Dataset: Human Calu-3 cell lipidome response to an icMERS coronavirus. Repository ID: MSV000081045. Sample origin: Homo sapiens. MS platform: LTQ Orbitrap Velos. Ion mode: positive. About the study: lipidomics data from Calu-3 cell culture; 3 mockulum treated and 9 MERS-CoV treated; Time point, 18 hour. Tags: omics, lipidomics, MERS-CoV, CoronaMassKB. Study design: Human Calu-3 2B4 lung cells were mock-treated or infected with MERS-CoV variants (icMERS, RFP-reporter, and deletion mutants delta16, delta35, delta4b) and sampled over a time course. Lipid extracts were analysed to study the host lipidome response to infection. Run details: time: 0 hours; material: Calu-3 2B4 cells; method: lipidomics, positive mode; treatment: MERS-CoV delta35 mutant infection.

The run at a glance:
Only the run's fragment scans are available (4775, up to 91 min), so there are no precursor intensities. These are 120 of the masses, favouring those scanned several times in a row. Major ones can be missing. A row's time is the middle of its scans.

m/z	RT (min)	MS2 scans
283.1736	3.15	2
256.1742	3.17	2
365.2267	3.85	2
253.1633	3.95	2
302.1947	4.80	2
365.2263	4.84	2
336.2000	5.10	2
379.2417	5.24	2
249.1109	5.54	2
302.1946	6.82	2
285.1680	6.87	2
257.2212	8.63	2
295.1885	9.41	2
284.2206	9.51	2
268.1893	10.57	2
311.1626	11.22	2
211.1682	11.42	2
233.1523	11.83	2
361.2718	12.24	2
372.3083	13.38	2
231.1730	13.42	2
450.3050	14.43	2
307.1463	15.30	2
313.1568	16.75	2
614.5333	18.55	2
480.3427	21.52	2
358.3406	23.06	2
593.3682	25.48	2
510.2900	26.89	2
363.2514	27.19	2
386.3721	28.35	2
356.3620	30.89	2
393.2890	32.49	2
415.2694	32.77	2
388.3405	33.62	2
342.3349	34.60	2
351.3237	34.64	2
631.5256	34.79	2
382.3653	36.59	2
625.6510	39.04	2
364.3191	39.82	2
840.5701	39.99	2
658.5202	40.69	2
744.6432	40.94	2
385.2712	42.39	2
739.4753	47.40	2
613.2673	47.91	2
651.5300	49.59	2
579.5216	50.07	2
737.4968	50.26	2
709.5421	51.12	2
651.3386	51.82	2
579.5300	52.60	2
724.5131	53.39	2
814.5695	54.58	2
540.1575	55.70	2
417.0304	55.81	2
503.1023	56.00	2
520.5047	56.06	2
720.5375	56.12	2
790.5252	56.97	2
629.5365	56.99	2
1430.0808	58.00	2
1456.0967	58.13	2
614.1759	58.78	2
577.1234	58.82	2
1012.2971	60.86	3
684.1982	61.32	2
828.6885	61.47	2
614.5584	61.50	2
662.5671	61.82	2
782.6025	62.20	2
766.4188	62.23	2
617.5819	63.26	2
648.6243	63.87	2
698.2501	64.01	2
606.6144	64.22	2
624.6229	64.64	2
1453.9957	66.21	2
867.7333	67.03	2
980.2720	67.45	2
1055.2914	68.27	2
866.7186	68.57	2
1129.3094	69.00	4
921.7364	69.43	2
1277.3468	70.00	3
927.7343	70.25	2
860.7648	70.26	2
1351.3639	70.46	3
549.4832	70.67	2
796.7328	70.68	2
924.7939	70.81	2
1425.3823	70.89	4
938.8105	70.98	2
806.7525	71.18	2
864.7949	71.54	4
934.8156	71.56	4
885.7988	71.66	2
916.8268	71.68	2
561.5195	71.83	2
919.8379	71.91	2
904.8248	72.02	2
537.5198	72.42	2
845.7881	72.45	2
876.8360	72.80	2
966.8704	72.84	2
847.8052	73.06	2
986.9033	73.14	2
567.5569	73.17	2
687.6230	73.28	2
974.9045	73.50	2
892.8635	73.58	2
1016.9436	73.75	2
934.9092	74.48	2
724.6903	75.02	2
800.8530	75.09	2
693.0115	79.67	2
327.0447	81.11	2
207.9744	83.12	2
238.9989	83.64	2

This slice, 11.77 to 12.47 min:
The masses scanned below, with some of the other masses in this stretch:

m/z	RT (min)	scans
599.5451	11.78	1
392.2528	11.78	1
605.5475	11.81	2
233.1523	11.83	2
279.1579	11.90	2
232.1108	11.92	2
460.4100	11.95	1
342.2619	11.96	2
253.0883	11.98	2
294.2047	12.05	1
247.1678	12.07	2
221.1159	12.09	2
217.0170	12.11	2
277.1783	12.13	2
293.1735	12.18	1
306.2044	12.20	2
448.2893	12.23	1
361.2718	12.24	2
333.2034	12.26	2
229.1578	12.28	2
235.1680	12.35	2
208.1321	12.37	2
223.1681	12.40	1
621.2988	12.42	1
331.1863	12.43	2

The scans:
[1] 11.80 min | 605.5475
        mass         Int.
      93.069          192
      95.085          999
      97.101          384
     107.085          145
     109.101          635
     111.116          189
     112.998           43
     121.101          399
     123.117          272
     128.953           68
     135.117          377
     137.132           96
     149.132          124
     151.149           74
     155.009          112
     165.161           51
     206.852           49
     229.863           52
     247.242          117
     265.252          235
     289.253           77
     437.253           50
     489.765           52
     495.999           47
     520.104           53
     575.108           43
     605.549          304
The ion is C39H73O4+. Likely class: Glycerolipids.
Annotated peaks: 93.069 C7H9+; 95.085 C7H11+; 97.101 C7H13+; 107.085 C8H11+; 109.101 C8H13+; 111.116 C8H15+; 121.101 C9H13+; 123.117 C9H15+; 135.117 C10H15+; 137.132 C10H17+; 149.132 C11H17+; 151.149 C11H19+; 247.242 C18H31+; 265.252 C18H33O+; 289.253 C20H33O+; 605.549 C39H73O4+ (precursor)

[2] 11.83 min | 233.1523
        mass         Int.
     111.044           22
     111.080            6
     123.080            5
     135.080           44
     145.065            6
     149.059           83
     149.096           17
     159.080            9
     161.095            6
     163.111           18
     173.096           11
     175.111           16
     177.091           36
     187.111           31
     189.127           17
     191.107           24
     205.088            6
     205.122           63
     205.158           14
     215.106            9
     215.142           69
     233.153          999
Ion C15H21O2+, likely [M+H]+ of C15H20O2; structure open.
Annotated peaks: 111.044 C6H7O2+; 111.080 C7H11O+; 123.080 C8H11O+; 135.080 C9H11O+ loss of C6H10O; 145.065 C10H9O+ loss of C5H12O; 149.059 C9H9O2+ loss of C6H12; 149.096 C10H13O+ loss of C5H8O; 159.080 C11H11O+ loss of C4H10O; 161.095 C11H13O+ loss of C4H8O; 163.111 C11H15O+ loss of C4H6O; 173.096 C12H13O+ loss of C3H8O; 175.111 C12H15O+ loss of C3H6O; 177.091 C11H13O2+ loss of C4H8; 187.111 C13H15O+ loss of C2H6O; 189.127 C13H17O+ loss of C2H4O; 191.107 C12H15O2+ loss of C3H6; 205.122 C13H17O2+ loss of C2H4; 205.158 C14H21O+ loss of CO; 215.142 C15H19O+ loss of H2O; 233.153 C15H21O2+ (precursor)

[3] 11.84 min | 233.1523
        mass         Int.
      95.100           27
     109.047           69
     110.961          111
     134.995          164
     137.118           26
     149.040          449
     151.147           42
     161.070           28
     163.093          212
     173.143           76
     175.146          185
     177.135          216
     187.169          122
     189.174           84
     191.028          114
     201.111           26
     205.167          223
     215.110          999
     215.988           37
The ion is C15H21O2+. A better scan would help confirm this. Much of the strong signal is not assigned to this ion.

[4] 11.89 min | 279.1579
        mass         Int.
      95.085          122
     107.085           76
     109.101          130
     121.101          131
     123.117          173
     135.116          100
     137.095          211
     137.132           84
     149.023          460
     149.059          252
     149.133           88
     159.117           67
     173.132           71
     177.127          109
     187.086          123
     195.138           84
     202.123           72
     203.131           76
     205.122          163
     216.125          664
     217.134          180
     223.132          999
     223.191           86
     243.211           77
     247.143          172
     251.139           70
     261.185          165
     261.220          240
The ion is C16H23O4+.
Annotated peaks: 95.085 C7H11+; 107.085 C8H11+; 109.101 C8H13+; 121.101 C9H13+; 123.117 C9H15+; 135.116 C10H15+; 137.095 C9H13O+; 137.132 C10H17+; 149.023 C8H5O3+; 149.059 C9H9O2+; 149.133 C11H17+; 159.117 C12H15+; 173.132 C13H17+; 177.127 C12H17O+; 195.138 C12H19O2+ loss of C4H4O2; 205.122 C13H17O2+ loss of C3H6O2; 223.132 C13H19O3+ loss of C3H4O

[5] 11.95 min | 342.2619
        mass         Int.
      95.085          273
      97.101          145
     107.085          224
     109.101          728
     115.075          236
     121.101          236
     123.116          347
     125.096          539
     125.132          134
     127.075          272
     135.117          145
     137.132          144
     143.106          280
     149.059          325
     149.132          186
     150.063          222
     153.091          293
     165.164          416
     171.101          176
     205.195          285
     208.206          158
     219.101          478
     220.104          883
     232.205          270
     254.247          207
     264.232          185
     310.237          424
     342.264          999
Tentative composition C19H36NO4+.
Annotated peaks: 95.085 C7H11+; 97.101 C7H13+; 107.085 C8H11+; 109.101 C8H13+; 115.075 C6H11O2+; 121.101 C9H13+; 123.116 C9H15+; 125.096 C8H13O+; 125.132 C9H17+; 127.075 C7H11O2+; 135.117 C10H15+; 137.132 C10H17+; 143.106 C8H15O2+; 149.059 C9H9O2+; 149.132 C11H17+; 153.091 C9H13O2+; 165.164 C12H21+; 171.101 C9H15O3+; 205.195 C15H25+; 208.206 C14H26N+; 232.205 C16H26N+; 254.247 C16H32NO+ loss of C3H4O3; 264.232 C17H30NO+ loss of C2H6O3; 310.237 C18H32NO3+ loss of CH4O; 342.264 C19H36NO4+ (precursor)

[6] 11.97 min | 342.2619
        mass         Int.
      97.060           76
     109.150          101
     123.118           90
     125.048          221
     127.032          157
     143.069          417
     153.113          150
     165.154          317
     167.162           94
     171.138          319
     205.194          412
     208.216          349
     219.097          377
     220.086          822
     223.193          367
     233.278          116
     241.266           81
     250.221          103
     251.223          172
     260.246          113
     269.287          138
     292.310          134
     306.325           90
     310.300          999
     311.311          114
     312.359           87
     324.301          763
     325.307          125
Tentative composition C19H36NO4+. Much of the strong signal is not assigned to this ion.

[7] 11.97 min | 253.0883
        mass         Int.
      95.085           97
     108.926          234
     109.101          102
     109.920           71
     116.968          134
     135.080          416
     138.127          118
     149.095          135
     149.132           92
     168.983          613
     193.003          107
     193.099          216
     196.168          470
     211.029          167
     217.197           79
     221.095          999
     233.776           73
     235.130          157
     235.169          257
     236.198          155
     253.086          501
Small ions: 149.132 C11H17+, 135.080 C9H11O+, 109.101 C8H13+, 95.085 C7H11+. No formula scored well. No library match.

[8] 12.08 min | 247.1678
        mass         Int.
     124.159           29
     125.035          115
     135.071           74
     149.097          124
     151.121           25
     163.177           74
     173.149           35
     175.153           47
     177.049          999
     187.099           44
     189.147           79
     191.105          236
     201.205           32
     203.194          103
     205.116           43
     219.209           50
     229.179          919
The ion is C16H23O2+. A better scan would help confirm this. Much of the strong signal is not assigned to this ion.

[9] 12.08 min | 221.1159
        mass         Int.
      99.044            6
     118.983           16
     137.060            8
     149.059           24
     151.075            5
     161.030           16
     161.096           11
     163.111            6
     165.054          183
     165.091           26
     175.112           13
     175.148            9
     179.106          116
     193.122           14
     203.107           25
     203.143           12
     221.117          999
The ion is C13H17O3+.
Annotated peaks: 137.060 C8H9O2+ loss of C5H8O; 149.059 C9H9O2+ loss of C4H8O; 161.096 C11H13O+ loss of C2H4O2; 165.054 C9H9O3+ loss of C4H8; 165.091 C10H13O2+ loss of C3H4O; 175.112 C12H15O+ loss of CH2O2; 179.106 C11H15O2+ loss of C2H2O; 193.122 C12H17O2+ loss of CO; 203.107 C13H15O2+ loss of H2O; 221.117 C13H17O3+ (precursor)

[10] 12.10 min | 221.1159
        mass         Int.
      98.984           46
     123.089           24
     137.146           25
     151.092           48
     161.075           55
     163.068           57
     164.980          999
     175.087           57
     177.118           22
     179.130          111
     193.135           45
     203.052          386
The ion is C13H17O3+. A better scan would help confirm this. Much of the strong signal is not assigned to this ion.

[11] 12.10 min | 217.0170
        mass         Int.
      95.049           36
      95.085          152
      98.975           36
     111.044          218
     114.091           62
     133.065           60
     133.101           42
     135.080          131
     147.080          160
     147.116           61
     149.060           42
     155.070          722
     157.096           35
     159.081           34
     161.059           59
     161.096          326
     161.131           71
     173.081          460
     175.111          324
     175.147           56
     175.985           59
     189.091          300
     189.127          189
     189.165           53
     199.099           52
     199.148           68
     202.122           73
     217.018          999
No formula scored well. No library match.

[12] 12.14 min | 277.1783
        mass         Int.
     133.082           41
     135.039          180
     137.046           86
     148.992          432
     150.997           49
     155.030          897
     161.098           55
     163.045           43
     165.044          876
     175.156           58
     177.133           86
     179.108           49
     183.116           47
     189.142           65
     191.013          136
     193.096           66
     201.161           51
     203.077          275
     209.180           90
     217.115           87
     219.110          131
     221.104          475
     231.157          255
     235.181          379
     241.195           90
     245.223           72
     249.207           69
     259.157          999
The ion is C17H25O3+. A better scan would help confirm this. Much of the strong signal is not assigned to this ion.

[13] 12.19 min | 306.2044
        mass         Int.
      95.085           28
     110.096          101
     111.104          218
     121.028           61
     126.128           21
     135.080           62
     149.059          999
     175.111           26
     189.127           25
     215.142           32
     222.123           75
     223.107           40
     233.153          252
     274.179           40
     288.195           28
The ion is C18H28NO3+.
Annotated peaks: 110.096 C7H12N+; 121.028 C7H5O2+; 135.080 C9H11O+; 149.059 C9H9O2+; 233.153 C15H21O2+ loss of C3H7NO; 274.179 C17H24NO2+ loss of CH4O

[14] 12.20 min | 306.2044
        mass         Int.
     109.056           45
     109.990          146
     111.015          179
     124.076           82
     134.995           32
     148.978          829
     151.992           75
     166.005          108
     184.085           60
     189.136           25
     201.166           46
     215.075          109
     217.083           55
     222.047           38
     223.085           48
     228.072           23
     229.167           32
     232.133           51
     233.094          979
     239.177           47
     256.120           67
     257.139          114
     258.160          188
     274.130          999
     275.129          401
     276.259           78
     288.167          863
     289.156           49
Tentative composition C18H28NO3+. Much of the strong signal is not assigned to this ion.

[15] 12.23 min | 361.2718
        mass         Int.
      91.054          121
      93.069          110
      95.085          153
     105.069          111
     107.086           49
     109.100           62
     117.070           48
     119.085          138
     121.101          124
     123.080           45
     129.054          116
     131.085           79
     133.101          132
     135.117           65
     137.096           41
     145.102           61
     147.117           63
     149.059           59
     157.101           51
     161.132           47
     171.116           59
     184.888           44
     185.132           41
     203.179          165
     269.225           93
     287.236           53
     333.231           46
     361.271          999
The ion is C23H37O3+.
Annotated peaks: 91.054 C7H7+; 93.069 C7H9+; 95.085 C7H11+; 105.069 C8H9+; 107.086 C8H11+; 117.070 C9H9+; 119.085 C9H11+; 121.101 C9H13+; 123.080 C8H11O+; 129.054 C6H9O3+; 131.085 C10H11+; 133.101 C10H13+; 135.117 C10H15+; 137.096 C9H13O+; 147.117 C11H15+; 149.059 C9H9O2+; 157.101 C12H13+; 161.132 C12H17+; 171.116 C13H15+; 185.132 C14H17+; 203.179 C15H23+; 269.225 C20H29+ loss of C3H8O3; 287.236 C20H31O+ loss of C3H6O2; 361.271 C23H37O3+ (precursor)

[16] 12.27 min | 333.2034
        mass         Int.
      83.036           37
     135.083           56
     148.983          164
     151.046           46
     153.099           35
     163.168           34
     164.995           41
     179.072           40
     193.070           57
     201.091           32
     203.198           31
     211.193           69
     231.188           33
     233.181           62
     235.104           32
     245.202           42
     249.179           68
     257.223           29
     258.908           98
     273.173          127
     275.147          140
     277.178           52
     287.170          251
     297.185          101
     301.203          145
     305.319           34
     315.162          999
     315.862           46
Tentative composition C20H29O4+. Much of the strong signal is not assigned to this ion.

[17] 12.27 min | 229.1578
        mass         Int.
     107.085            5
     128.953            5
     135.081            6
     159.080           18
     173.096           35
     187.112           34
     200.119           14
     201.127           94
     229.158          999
The ion is C16H21O+.
Annotated peaks: 107.085 C8H11+; 135.081 C9H11O+ loss of C7H10; 159.080 C11H11O+ loss of C5H10; 173.096 C12H13O+ loss of C4H8; 187.112 C13H15O+ loss of C3H6; 200.119 C14H16O+•; 201.127 C14H17O+ loss of C2H4; 229.158 C16H21O+ (precursor)

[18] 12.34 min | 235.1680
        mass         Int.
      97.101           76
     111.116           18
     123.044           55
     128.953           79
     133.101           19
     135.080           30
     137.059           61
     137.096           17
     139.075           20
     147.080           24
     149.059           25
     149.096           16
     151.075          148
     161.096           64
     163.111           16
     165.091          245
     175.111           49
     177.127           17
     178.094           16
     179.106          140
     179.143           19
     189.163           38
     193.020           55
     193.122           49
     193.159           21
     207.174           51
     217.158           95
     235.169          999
Ion C15H23O2+, likely [M+H]+ of C15H22O2; structure open.
Annotated peaks: 97.101 C7H13+; 111.116 C8H15+; 123.044 C7H7O2+; 133.101 C10H13+; 135.080 C9H11O+; 137.059 C8H9O2+ loss of C7H14; 137.096 C9H13O+ loss of C6H10O; 139.075 C8H11O2+ loss of C7H12; 147.080 C10H11O+ loss of C5H12O; 149.059 C9H9O2+ loss of C6H14; 149.096 C10H13O+ loss of C5H10O; 151.075 C9H11O2+ loss of C6H12; 161.096 C11H13O+ loss of C4H10O; 163.111 C11H15O+ loss of C4H8O; 165.091 C10H13O2+ loss of C5H10; 175.111 C12H15O+ loss of C3H8O; 177.127 C12H17O+ loss of C3H6O; 179.106 C11H15O2+ loss of C4H8; 179.143 C12H19O+ loss of C3H4O; 189.163 C14H21+ loss of CH2O2; 193.122 C12H17O2+ loss of C3H6; 193.159 C13H21O+ loss of C2H2O; 207.174 C14H23O+ loss of CO; 217.158 C15H21O+ loss of H2O; 235.169 C15H23O2+ (precursor)

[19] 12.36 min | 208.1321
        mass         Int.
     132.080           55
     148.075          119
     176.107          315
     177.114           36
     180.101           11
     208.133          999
The ion is C12H18NO2+.
Annotated peaks: 132.080 C9H10N+ loss of C3H8O2; 148.075 C9H10NO+ loss of C3H8O; 176.107 C11H14NO+ loss of CH4O; 208.133 C12H18NO2+ (precursor)

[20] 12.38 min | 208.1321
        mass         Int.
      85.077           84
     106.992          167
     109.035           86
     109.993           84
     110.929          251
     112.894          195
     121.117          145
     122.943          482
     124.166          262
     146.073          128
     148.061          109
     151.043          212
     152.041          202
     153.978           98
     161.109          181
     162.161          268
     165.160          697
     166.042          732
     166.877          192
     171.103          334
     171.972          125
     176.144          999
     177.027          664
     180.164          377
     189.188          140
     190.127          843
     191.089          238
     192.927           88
Tentative composition C12H18NO2+. Much of the strong signal is not assigned to this ion.

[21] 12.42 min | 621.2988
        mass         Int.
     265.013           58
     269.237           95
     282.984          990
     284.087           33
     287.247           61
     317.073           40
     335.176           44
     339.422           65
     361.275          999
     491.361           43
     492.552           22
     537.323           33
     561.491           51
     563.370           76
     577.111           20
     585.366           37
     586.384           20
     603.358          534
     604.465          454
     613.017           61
Tentative composition C29H50O12P+.

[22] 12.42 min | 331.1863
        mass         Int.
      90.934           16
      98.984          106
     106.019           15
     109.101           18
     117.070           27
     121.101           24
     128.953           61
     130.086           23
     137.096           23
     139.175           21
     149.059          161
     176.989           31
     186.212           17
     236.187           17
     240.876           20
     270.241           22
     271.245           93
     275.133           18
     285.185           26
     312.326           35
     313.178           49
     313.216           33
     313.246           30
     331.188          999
Tentative composition C18H28NaO4+. A better scan would help confirm this.

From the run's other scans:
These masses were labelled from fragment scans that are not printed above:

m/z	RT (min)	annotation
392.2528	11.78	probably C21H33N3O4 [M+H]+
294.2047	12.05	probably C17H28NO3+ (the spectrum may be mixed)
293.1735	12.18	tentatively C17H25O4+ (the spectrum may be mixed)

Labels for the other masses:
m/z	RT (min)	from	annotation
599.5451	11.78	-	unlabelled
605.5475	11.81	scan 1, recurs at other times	C39H73O4+ (perhaps background, or a peak's tail)
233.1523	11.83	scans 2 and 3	probably C15H20O2 [M+H]+
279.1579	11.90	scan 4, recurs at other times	C16H23O4+ (perhaps background, or a peak's tail)
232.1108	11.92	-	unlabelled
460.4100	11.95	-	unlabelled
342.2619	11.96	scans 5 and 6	tentatively C19H36NO4+
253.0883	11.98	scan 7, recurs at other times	unlabelled (perhaps background, or a peak's tail)
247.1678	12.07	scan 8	probably C16H23O2+ (the spectrum may be mixed)
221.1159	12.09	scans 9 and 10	C13H17O3+
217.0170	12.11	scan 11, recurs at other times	unlabelled (perhaps background, or a peak's tail)
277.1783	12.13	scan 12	probably C17H25O3+ (the spectrum may be mixed)
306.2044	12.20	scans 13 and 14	C18H28NO3+
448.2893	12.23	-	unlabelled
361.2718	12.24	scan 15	C23H37O3+
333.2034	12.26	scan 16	tentatively C20H29O4+ (the spectrum may be mixed)
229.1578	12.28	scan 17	C16H21O+
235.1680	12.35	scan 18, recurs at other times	probably C15H22O2 [M+H]+ (perhaps background, or a peak's tail)
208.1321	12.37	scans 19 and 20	C12H18NO2+
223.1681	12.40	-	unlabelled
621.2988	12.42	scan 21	tentatively C29H50O12P+
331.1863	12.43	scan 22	tentatively C18H28NaO4+